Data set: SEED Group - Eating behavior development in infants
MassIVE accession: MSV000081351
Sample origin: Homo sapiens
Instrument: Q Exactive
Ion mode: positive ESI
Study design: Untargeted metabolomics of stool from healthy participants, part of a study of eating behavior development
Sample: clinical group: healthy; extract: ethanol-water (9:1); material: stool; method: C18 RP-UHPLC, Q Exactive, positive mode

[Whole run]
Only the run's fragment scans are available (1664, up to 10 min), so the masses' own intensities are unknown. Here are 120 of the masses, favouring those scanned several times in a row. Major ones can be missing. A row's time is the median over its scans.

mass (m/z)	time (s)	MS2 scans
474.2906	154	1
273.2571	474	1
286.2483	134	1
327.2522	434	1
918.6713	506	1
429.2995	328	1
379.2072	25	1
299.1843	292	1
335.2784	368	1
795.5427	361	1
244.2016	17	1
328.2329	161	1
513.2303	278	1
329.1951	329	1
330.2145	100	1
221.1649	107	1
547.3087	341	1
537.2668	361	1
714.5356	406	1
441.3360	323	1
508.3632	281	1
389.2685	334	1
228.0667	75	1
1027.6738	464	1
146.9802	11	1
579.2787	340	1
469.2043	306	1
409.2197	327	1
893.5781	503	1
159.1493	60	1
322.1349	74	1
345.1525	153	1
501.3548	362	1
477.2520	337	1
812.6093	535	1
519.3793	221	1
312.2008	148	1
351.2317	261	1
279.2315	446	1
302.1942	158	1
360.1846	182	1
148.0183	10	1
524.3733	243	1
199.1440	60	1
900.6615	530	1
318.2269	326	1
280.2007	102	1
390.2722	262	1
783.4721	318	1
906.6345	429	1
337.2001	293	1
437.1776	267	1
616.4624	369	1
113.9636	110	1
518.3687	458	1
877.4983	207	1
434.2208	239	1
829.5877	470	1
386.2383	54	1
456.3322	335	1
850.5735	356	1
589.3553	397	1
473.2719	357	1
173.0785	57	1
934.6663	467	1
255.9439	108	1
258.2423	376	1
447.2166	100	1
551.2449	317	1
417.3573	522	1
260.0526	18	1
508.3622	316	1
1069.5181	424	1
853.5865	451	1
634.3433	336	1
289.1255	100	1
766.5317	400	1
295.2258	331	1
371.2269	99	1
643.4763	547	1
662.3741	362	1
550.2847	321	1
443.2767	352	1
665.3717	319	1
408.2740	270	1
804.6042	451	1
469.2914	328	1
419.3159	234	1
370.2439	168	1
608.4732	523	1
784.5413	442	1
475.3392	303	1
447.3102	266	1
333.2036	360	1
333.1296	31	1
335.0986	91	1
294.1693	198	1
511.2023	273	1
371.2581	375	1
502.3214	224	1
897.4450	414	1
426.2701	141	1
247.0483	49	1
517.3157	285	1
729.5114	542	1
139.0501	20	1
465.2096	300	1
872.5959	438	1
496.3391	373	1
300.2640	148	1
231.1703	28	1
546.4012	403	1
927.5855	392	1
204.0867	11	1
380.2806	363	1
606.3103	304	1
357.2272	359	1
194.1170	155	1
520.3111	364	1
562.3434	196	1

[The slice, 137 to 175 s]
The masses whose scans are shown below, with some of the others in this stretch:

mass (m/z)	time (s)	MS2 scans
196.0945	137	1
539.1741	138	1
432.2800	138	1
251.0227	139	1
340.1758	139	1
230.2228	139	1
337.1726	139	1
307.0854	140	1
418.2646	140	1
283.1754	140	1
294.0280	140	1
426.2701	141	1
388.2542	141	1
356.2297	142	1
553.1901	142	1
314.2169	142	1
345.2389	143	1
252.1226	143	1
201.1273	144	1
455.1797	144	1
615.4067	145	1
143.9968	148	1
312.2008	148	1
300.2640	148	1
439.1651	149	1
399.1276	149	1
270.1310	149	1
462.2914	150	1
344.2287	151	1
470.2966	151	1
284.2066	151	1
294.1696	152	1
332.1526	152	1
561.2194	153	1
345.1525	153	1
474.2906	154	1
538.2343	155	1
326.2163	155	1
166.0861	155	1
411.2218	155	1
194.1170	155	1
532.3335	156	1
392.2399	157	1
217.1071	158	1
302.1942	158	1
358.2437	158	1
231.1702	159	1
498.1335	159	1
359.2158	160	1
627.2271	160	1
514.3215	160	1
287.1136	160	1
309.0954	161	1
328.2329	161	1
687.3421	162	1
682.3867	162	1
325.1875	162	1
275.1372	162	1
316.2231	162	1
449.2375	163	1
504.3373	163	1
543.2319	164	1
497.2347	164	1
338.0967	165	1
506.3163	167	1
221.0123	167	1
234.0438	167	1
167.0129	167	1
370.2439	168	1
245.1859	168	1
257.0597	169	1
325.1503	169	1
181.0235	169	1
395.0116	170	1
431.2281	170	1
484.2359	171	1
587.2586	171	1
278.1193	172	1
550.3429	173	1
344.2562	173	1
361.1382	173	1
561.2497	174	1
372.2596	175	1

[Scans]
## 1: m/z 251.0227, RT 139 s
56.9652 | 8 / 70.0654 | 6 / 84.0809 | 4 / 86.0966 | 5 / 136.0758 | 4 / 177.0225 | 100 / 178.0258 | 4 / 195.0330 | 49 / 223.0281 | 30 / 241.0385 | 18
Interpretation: Probably not a sample metabolite as such: calcium adduct ion, CaC10H11O5+. Confidence 0.95.

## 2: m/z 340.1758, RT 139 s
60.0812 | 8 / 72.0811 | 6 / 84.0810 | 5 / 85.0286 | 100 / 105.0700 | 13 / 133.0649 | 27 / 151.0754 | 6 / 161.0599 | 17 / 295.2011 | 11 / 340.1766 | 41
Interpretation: Composition C17H26NO6+; not identified further. Confidence 1.00. Likely class: Fatty Acyls.
Assigned peaks:
- 60.0812: C3H10N+
- 72.0811: C4H10N+
- 84.0810: C5H10N+
- 85.0286: C4H5O2+
- 105.0700: C8H9+
- 133.0649: C9H9O+
- 151.0754: C9H11O2+
- 161.0599: C10H9O2+
- 340.1766: precursor

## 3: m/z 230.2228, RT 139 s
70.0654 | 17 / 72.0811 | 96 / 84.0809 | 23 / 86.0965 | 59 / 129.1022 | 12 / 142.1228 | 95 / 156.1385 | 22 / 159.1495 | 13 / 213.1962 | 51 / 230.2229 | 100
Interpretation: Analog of N1-Acetylspermidine (CC(=O)NCCCNCCCCN); mass difference +42.0470, +C3H6. That gives C12H27N3O ([M+H]+). The formula is firmer than the structure.
Assigned peaks:
- 70.0654: C4H8N+
- 72.0811: C4H10N+
- 84.0809: C5H10N+
- 86.0965: C5H12N+
- 129.1022: C6H13N2O+
- 142.1228: C8H16NO+
- 156.1385: C9H18NO+
- 159.1495: C8H19N2O+
- 213.1962: C12H25N2O+
- 230.2229: precursor

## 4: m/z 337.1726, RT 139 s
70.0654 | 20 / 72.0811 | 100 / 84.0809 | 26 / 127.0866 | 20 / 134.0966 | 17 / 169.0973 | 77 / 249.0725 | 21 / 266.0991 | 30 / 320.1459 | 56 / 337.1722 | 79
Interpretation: Tentative composition C13H29N4O2S2+. Confidence 0.69.
Assigned peaks:
- 70.0654: C4H8N+
- 72.0811: C4H10N+
- 84.0809: C5H10N+
- 127.0866: C6H11N2O+
- 134.0966: C9H12N+
- 169.0973: C8H13N2O2+
- 249.0725: C9H17N2O2S2+
- 266.0991: C9H20N3O2S2+
- 320.1459: C13H26N3O2S2+
- 337.1722: precursor
Ranked candidates for C13H28N4O2S2 [M+H]+:
- CSSCC(NC(C)=O)C(=O)NCCCNCCCCN (in silico) 0.17
- other 0.83

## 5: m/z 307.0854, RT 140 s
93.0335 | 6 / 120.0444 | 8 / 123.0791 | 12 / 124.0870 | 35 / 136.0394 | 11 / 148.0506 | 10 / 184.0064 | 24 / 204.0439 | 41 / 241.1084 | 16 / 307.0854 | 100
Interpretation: Likely Cc1cc(C)nc(NS(=O)(=O)c2ccc(NC=O)cc2)n1 (C13H14N4O3S, [M+H]+). Confidence 0.72. Likely class: Benzene and substituted derivatives.
Assigned peaks:
- 93.0335: C6H5O+
- 120.0444: C7H6NO+
- 123.0791: C6H9N3+•
- 124.0870: C6H10N3+
- 136.0394: C7H6NO2+
- 148.0506: C7H6N3O+
- 184.0064: C7H6NO3S+
- 204.0439: C6H10N3O3S+
- 241.1084: C13H13N4O+
- 307.0854: precursor
Ranked candidates for C13H14N4O3S [M+H]+:
- Cc1cc(C)nc(NS(=O)(=O)c2ccc(NC=O)cc2)n1 0.72
- other 0.28

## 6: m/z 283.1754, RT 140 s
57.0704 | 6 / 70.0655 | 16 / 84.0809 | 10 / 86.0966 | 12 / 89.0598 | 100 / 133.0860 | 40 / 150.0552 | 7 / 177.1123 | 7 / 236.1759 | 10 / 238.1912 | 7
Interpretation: Candidate ion formulas, none certain: C13H23N4O3+ 0.09. Low-mass fragments fit 89.0598 C4H9O2+, 86.0966 C5H12N+, 84.0809 C5H10N+, 70.0655 C4H8N+, 57.0704 C4H9+.

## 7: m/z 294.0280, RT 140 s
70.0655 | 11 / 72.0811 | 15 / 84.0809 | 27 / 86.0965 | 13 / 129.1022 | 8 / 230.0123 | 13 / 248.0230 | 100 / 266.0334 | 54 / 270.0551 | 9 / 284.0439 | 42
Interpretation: Mass differences fit CO to 266.0334, CH2O2 to 248.0230, CH2O2 + H2O to 230.0123. Low-mass fragments fit 86.0965 C5H12N+, 84.0809 C5H10N+, 72.0811 C4H10N+, 70.0655 C4H8N+.

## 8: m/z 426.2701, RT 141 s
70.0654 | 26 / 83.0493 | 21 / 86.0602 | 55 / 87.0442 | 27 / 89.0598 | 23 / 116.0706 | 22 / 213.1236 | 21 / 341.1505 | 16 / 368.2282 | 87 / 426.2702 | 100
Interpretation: Tentative composition C19H40NO9+. The call may need more than this one scan. Confidence 0.55.
Assigned peaks:
- 83.0493: C5H7O+
- 87.0442: C4H7O2+
- 89.0598: C4H9O2+
- 368.2282: C16H34NO8+
- 426.2702: precursor

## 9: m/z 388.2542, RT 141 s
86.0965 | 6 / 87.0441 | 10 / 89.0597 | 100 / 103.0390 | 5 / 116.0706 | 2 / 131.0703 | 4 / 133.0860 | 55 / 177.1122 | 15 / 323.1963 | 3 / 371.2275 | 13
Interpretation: Likely Octaethylene glycol, OCCOCCOCCOCCOCCOCCOCCOCCO (C16H34O9, [M+NH4]+). Confidence 0.89. Likely class: Organooxygen compounds.
Assigned peaks:
- 87.0441: C4H7O2+
- 89.0597: C4H9O2+
- 103.0390: C4H7O3+
- 177.1122: C8H17O4+
- 371.2275: C16H35O9+
Ranked candidates for C16H34O9 [M+NH4]+:
- Octaethylene glycol, OCCOCCOCCOCCOCCOCCOCCOCCO 0.89
- other 0.11

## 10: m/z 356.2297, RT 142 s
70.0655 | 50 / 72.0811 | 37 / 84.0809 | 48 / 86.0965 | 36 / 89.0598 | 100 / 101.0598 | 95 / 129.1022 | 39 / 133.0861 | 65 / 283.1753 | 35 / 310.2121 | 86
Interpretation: Low-mass fragments fit 129.1022 C6H13N2O+, 101.0598 C5H9O2+, 89.0598 C4H9O2+, 86.0965 C5H12N+, 84.0809 C5H10N+, 72.0811 C4H10N+, 70.0655 C4H8N+.

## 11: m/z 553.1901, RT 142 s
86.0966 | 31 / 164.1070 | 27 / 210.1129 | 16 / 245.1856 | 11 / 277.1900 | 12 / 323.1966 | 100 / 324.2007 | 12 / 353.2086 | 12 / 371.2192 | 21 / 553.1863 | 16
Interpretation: Candidate ion formulas, none certain: C20H34N4O12P+ 0.08. Low-mass fragments fit 164.1070 C10H14NO+, 86.0966 C5H12N+.

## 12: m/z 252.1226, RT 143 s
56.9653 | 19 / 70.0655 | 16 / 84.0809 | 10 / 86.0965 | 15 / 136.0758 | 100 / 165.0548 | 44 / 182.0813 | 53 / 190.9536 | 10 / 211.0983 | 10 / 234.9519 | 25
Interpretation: Formula C13H17NO4, ion [M+H]+. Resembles Tyr-C4:0 (CCCC(=O)NC(Cc1ccc(O)cc1)C(=O)O) but not peak for peak; possibly an isomer.
Assigned peaks:
- 70.0655: C4H8N+
- 84.0809: C5H10N+
- 86.0965: C5H12N+
- 136.0758: C8H10NO+
- 165.0548: C9H9O3+
- 182.0813: C9H12NO3+

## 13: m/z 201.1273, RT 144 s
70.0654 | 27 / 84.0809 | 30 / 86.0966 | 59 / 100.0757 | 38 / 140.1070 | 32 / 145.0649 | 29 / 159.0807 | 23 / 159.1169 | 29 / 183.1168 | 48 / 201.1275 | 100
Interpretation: Mass differences fit H2O to 183.1168, C2H2O to 159.1169, C3H6 to 159.0807, C4H8 to 145.0649. Low-mass fragments fit 159.1169 C12H15+.

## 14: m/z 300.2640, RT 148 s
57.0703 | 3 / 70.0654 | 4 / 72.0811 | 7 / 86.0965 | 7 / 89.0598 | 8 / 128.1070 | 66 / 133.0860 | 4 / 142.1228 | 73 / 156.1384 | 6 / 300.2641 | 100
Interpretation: Best formula C16H33N3O2 as [M+H]+; not identified further.
Assigned peaks:
- 70.0654: C4H8N+
- 72.0811: C4H10N+
- 86.0965: C5H12N+
- 128.1070: C7H14NO+
- 142.1228: C8H16NO+
- 156.1384: C9H18NO+
- 300.2641: precursor

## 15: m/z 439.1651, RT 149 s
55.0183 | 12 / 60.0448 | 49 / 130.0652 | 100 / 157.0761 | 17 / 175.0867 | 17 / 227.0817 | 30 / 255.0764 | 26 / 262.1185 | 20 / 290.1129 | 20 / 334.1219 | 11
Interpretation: C19H27N4O6S+; most likely C19H26N4O6S as [M+H]+. No structure assigned. Confidence 0.92. Likely class: Carboxylic acids and derivatives.
Assigned peaks:
- 55.0183: C3H3O+
- 60.0448: C2H6NO+
- 130.0652: C9H8N+
- 157.0761: C10H9N2+
- 175.0867: C10H11N2O+
- 262.1185: C13H16N3O3+
- 290.1129: C14H16N3O4+
- 334.1219: C16H20N3O3S+
Ranked candidates for C19H26N4O6S [M+H]+:
- CSCCC(NC(=O)C(CC1(O)C=Nc2ccccc21)NC(=O)C(N)CO)C(=O)O (in silico) 0.12
- other 0.88

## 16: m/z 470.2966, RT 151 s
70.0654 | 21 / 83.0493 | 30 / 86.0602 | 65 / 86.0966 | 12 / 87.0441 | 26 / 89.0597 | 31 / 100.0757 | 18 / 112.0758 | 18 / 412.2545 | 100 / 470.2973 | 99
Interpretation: Candidate ion formulas, none certain: C21H44NO10+ 0.34. Low-mass fragments fit 112.0758 C6H10NO+, 100.0757 C5H10NO+, 89.0597 C4H9O2+, 87.0441 C4H7O2+, 86.0966 C5H12N+, 86.0602 C4H8NO+, 83.0493 C5H7O+, 70.0654 C4H8N+.

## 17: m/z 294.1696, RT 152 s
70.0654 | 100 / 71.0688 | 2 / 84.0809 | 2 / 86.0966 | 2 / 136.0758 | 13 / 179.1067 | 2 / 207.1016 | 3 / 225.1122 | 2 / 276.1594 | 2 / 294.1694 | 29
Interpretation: Tentative composition C16H24NO4+. Confidence 0.83.
Assigned peaks:
- 70.0654: C4H8N+
- 136.0758: C8H10NO+
- 294.1694: precursor

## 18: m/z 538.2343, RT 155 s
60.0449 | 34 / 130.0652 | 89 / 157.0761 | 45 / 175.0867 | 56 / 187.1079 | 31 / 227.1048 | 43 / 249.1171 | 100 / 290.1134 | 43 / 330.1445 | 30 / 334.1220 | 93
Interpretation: Low-mass fragments fit 157.0761 C10H9N2+, 130.0652 C9H8N+, 60.0449 C2H6NO+.

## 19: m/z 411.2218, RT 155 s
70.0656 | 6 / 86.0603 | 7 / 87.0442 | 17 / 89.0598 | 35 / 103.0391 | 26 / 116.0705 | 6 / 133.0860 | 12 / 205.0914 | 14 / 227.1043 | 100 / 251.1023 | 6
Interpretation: Low-mass fragments fit 116.0705 C5H10NO2+, 103.0391 C4H7O3+, 89.0598 C4H9O2+, 87.0442 C4H7O2+, 86.0603 C4H8NO+, 70.0656 C4H8N+.

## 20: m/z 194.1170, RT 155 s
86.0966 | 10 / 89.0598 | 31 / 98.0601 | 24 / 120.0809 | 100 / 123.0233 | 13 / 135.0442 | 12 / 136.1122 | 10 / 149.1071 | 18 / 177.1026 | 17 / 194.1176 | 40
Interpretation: C11H16NO2+; most likely C11H15NO2 as [M+H]+. No structure assigned. Confidence 0.78.
Assigned peaks:
- 86.0966: C5H12N+
- 98.0601: C5H8NO+
- 120.0809: C8H10N+
- 135.0442: C8H7O2+
- 136.1122: C9H14N+
- 194.1176: precursor
Ranked candidates for C11H15NO2 [M+H]+:
- Ethyl L-phenylalanate, CCOC(=O)C(N)Cc1ccccc1 0.39
- other 0.61

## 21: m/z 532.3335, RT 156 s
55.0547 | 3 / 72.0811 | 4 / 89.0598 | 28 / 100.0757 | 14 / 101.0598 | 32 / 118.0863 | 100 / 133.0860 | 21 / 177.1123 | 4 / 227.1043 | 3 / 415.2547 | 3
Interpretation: Candidate ion formulas, none certain: C23H50NO12+ 0.37. Low-mass fragments fit 118.0863 C5H12NO2+, 101.0598 C5H9O2+, 100.0757 C5H10NO+, 89.0598 C4H9O2+.

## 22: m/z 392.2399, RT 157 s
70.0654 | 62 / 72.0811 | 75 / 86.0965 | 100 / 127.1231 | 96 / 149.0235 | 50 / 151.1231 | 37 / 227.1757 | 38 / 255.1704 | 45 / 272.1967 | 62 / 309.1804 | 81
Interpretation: Low-mass fragments fit 151.1231 C9H15N2+, 127.1231 C7H15N2+, 86.0965 C5H12N+, 72.0811 C4H10N+, 70.0654 C4H8N+.

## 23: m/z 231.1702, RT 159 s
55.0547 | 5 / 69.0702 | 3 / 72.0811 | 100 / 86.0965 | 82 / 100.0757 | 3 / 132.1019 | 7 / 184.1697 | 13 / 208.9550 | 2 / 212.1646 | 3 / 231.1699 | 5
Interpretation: [M+H]+ of ValylIsoleucine (C11H22N2O3); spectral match. CCC(C)C(NC(=O)C(N)C(C)C)C(=O)O Regioisomers cannot be ruled out by MS2.
Assigned peaks:
- 55.0547: C4H7+
- 72.0811: C4H10N+
- 86.0965: C5H12N+
- 132.1019: C6H14NO2+
- 231.1699: precursor

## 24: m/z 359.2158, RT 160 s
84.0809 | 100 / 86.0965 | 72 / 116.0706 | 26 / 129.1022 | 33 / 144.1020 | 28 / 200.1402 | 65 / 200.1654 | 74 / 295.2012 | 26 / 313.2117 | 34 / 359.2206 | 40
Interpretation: Candidate ion formulas, none certain: C17H31N2O6+ 0.54. Top candidate: [M+H]+ of C17H30N2O6. Under C17H31N2O6+: fragment formulas: 313.2117 C16H29N2O4+, 295.2012 C16H27N2O3+, 200.1654 C11H22NO2+, 144.1020 C7H14NO2+, 129.1022 C6H13N2O+, 116.0706 C5H10NO2+, 86.0965 C5H12N+, 84.0809 C5H10N+. Mass differences fit CH2O2 to 313.2117, CH2O2 + H2O to 295.2012.

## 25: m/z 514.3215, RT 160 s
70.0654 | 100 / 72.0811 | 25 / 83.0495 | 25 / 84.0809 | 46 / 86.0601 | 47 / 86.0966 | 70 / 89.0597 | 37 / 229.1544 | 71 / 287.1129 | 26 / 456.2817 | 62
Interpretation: Low-mass fragments fit 89.0597 C4H9O2+, 86.0966 C5H12N+, 86.0601 C4H8NO+, 84.0809 C5H10N+, 83.0495 C5H7O+, 72.0811 C4H10N+, 70.0654 C4H8N+.

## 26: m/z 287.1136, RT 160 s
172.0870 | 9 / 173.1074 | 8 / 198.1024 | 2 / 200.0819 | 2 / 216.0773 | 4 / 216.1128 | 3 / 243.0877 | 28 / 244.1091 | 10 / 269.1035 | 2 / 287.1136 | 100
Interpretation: Composition C14H15N4O3+; not identified further. Confidence 1.00. Likely class: Pteridines and derivatives.
Assigned peaks:
- 172.0870: C10H10N3+
- 173.1074: C11H13N2+
- 198.1024: C12H12N3+
- 200.0819: C11H10N3O+
- 216.0773: C11H10N3O2+
- 216.1128: C12H14N3O+
- 243.0877: C12H11N4O2+
- 244.1091: C13H14N3O2+
- 269.1035: C14H13N4O2+
- 287.1136: precursor

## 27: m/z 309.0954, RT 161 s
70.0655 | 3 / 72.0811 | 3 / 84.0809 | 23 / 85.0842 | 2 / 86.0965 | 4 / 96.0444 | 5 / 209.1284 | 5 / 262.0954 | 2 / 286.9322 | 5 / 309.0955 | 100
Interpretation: Tentative composition C14H14N4NaO3+. This ion alone may not settle the call. Confidence 0.72.
Assigned peaks:
- 70.0655: C4H8N+
- 72.0811: C4H10N+
- 84.0809: C5H10N+
- 96.0444: C5H6NO+
- 309.0955: precursor

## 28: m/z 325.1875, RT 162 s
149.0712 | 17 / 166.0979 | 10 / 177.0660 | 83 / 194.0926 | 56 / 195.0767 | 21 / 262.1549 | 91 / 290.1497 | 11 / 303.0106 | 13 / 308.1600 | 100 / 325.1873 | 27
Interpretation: Composition C15H25N4O4+; not identified further. Confidence 0.99. Likely class: Carboxylic acids and derivatives.
Assigned peaks:
- 149.0712: C8H9N2O+
- 166.0979: C8H12N3O+
- 177.0660: C9H9N2O2+
- 194.0926: C9H12N3O2+
- 195.0767: C9H11N2O3+
- 262.1549: C14H20N3O2+
- 290.1497: C15H20N3O3+
- 308.1600: C15H22N3O4+
- 325.1873: precursor

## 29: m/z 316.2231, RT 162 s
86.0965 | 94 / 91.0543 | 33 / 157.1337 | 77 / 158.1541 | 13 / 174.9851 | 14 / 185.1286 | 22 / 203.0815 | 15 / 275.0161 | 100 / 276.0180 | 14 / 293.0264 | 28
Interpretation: C15H30N3O4+; most likely C15H29N3O4 as [M+H]+. No structure assigned. This scan alone may not settle the call. Confidence 0.85.
Assigned peaks:
- 86.0965: C5H12N+
- 91.0543: C7H7+
- 157.1337: C8H17N2O+
- 158.1541: C9H20NO+
- 185.1286: C9H17N2O2+

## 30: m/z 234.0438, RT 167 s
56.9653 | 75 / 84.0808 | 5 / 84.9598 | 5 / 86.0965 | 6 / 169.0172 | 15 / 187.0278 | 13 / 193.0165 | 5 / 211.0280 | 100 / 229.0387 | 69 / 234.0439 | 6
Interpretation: Probably not a sample metabolite as such: calcium adduct ion, CaC10H12NO3+. Confidence 0.85.

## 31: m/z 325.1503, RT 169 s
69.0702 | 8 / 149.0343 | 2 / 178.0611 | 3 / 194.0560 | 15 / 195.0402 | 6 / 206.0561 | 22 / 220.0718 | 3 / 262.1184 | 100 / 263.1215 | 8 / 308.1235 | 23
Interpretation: Composition C14H21N4O5+; not identified further. Confidence 0.97. Likely class: Carboxylic acids and derivatives.
Assigned peaks:
- 69.0702: C5H9+
- 194.0560: C8H8N3O3+
- 195.0402: C8H7N2O4+
- 206.0561: C9H8N3O3+
- 262.1184: C13H16N3O3+
- 308.1235: C14H18N3O5+

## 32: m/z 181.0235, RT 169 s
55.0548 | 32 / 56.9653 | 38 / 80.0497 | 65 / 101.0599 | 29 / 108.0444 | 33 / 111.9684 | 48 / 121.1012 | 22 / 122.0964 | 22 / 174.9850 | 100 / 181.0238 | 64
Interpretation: No annotation.

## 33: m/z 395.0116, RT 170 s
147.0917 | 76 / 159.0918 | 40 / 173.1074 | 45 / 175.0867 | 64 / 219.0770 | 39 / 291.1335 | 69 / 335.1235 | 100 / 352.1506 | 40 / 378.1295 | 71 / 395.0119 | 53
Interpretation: Low-mass fragments fit 173.1074 C11H13N2+, 159.0918 C10H11N2+, 147.0917 C9H11N2+.

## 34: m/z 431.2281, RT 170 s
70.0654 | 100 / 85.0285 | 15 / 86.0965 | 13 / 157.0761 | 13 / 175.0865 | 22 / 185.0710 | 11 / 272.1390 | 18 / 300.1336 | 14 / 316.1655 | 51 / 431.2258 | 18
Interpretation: C22H31N4O5+; most likely C22H30N4O5 as [M+H]+. No structure assigned. Confidence 0.95. Likely class: Carboxylic acids and derivatives.
Assigned peaks:
- 70.0654: C4H8N+
- 85.0285: C4H5O2+
- 86.0965: C5H12N+
- 157.0761: C10H9N2+
- 175.0865: C10H11N2O+
- 185.0710: C11H9N2O+
- 272.1390: C15H18N3O2+
- 300.1336: C16H18N3O3+
- 316.1655: C17H22N3O3+
- 431.2258: precursor

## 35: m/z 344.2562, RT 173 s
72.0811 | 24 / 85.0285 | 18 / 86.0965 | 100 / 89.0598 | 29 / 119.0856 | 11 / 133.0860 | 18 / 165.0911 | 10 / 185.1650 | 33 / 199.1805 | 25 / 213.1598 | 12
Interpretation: C17H34N3O4+; most likely C17H33N3O4 as [M+H]+. No structure assigned. Confidence 0.96. Likely class: Polypeptides.
Assigned peaks:
- 72.0811: C4H10N+
- 85.0285: C4H5O2+
- 86.0965: C5H12N+
- 119.0856: C9H11+
- 165.0911: C10H13O2+
- 185.1650: C10H21N2O+
- 199.1805: C11H23N2O+
- 213.1598: C11H21N2O2+

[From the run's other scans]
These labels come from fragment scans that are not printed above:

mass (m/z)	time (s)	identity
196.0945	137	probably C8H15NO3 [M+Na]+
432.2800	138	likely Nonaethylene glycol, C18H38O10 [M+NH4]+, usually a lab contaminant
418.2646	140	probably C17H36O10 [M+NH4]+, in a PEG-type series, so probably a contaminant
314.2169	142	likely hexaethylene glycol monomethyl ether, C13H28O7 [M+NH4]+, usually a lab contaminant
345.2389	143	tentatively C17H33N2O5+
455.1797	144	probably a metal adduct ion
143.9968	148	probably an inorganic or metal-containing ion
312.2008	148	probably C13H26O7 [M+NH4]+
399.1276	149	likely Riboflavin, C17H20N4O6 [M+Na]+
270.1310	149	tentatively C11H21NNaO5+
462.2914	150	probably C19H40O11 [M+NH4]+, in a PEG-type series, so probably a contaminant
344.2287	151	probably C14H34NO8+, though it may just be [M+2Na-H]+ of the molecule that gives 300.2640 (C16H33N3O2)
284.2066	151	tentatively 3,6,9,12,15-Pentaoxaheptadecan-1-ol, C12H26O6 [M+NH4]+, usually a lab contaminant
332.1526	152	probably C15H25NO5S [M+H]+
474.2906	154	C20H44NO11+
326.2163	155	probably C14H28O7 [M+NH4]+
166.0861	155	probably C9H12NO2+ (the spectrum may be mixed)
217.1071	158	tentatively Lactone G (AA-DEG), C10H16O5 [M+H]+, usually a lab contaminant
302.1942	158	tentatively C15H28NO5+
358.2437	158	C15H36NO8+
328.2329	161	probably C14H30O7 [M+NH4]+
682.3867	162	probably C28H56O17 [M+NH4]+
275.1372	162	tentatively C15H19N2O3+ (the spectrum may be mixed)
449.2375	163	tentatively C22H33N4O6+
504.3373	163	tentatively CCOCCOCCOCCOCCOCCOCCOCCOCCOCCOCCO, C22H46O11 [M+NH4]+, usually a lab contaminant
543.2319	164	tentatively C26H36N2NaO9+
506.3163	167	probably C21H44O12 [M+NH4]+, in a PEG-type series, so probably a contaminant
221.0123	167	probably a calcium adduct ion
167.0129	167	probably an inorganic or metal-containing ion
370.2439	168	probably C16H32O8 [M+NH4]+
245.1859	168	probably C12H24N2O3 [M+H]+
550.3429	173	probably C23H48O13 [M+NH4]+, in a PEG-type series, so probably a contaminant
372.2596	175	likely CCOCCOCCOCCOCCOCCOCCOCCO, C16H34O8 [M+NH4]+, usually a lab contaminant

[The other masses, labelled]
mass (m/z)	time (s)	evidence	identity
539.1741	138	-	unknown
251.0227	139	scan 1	probably a calcium adduct ion
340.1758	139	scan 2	C17H26NO6+
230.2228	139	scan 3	probably C12H27N3O [M+H]+
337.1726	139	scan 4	tentatively C13H29N4O2S2+
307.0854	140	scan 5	likely Cc1cc(C)nc(NS(=O)(=O)c2ccc(NC=O)cc2)n1, C13H14N4O3S [M+H]+
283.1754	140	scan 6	unknown
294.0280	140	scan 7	unknown
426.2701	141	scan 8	tentatively C19H40NO9+
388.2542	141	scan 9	likely Octaethylene glycol, C16H34O9 [M+NH4]+, usually a lab contaminant
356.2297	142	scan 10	unknown
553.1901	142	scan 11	unknown
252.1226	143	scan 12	tentatively Tyr-C4:0 or an isomer, C13H17NO4 [M+H]+
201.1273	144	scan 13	unknown
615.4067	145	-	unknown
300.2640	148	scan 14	probably C16H33N3O2 [M+H]+
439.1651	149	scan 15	probably C19H26N4O6S [M+H]+
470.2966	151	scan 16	unknown
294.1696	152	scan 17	tentatively C16H24NO4+
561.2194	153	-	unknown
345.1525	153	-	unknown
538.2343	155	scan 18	unknown
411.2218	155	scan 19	unknown
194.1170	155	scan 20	probably C11H15NO2 [M+H]+
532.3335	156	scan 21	unknown
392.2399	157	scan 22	unknown
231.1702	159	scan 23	putatively ValylIsoleucine or an isomer, C11H22N2O3 [M+H]+
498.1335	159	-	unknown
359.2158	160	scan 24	unknown
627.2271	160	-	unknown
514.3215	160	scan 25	unknown
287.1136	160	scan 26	C14H15N4O3+
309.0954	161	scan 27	tentatively C14H14N4NaO3+
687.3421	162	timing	probably [M+Na]+ of the molecule that gives 682.3867 (C28H56O17)
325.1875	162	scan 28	C15H25N4O4+
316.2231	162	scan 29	probably C15H29N3O4 [M+H]+
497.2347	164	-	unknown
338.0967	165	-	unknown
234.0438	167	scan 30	probably a calcium adduct ion
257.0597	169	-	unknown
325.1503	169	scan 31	C14H21N4O5+
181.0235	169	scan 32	unknown
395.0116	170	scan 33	unknown
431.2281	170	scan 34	probably C22H30N4O5 [M+H]+
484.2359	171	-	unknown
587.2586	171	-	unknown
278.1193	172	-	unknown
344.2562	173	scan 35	probably C17H33N3O4 [M+H]+
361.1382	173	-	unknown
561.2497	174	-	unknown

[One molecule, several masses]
- At 162 s, 2 masses probably come from one molecule, C28H56O17: 682.3867 [M+NH4]+ and 687.3421 [M+Na]+.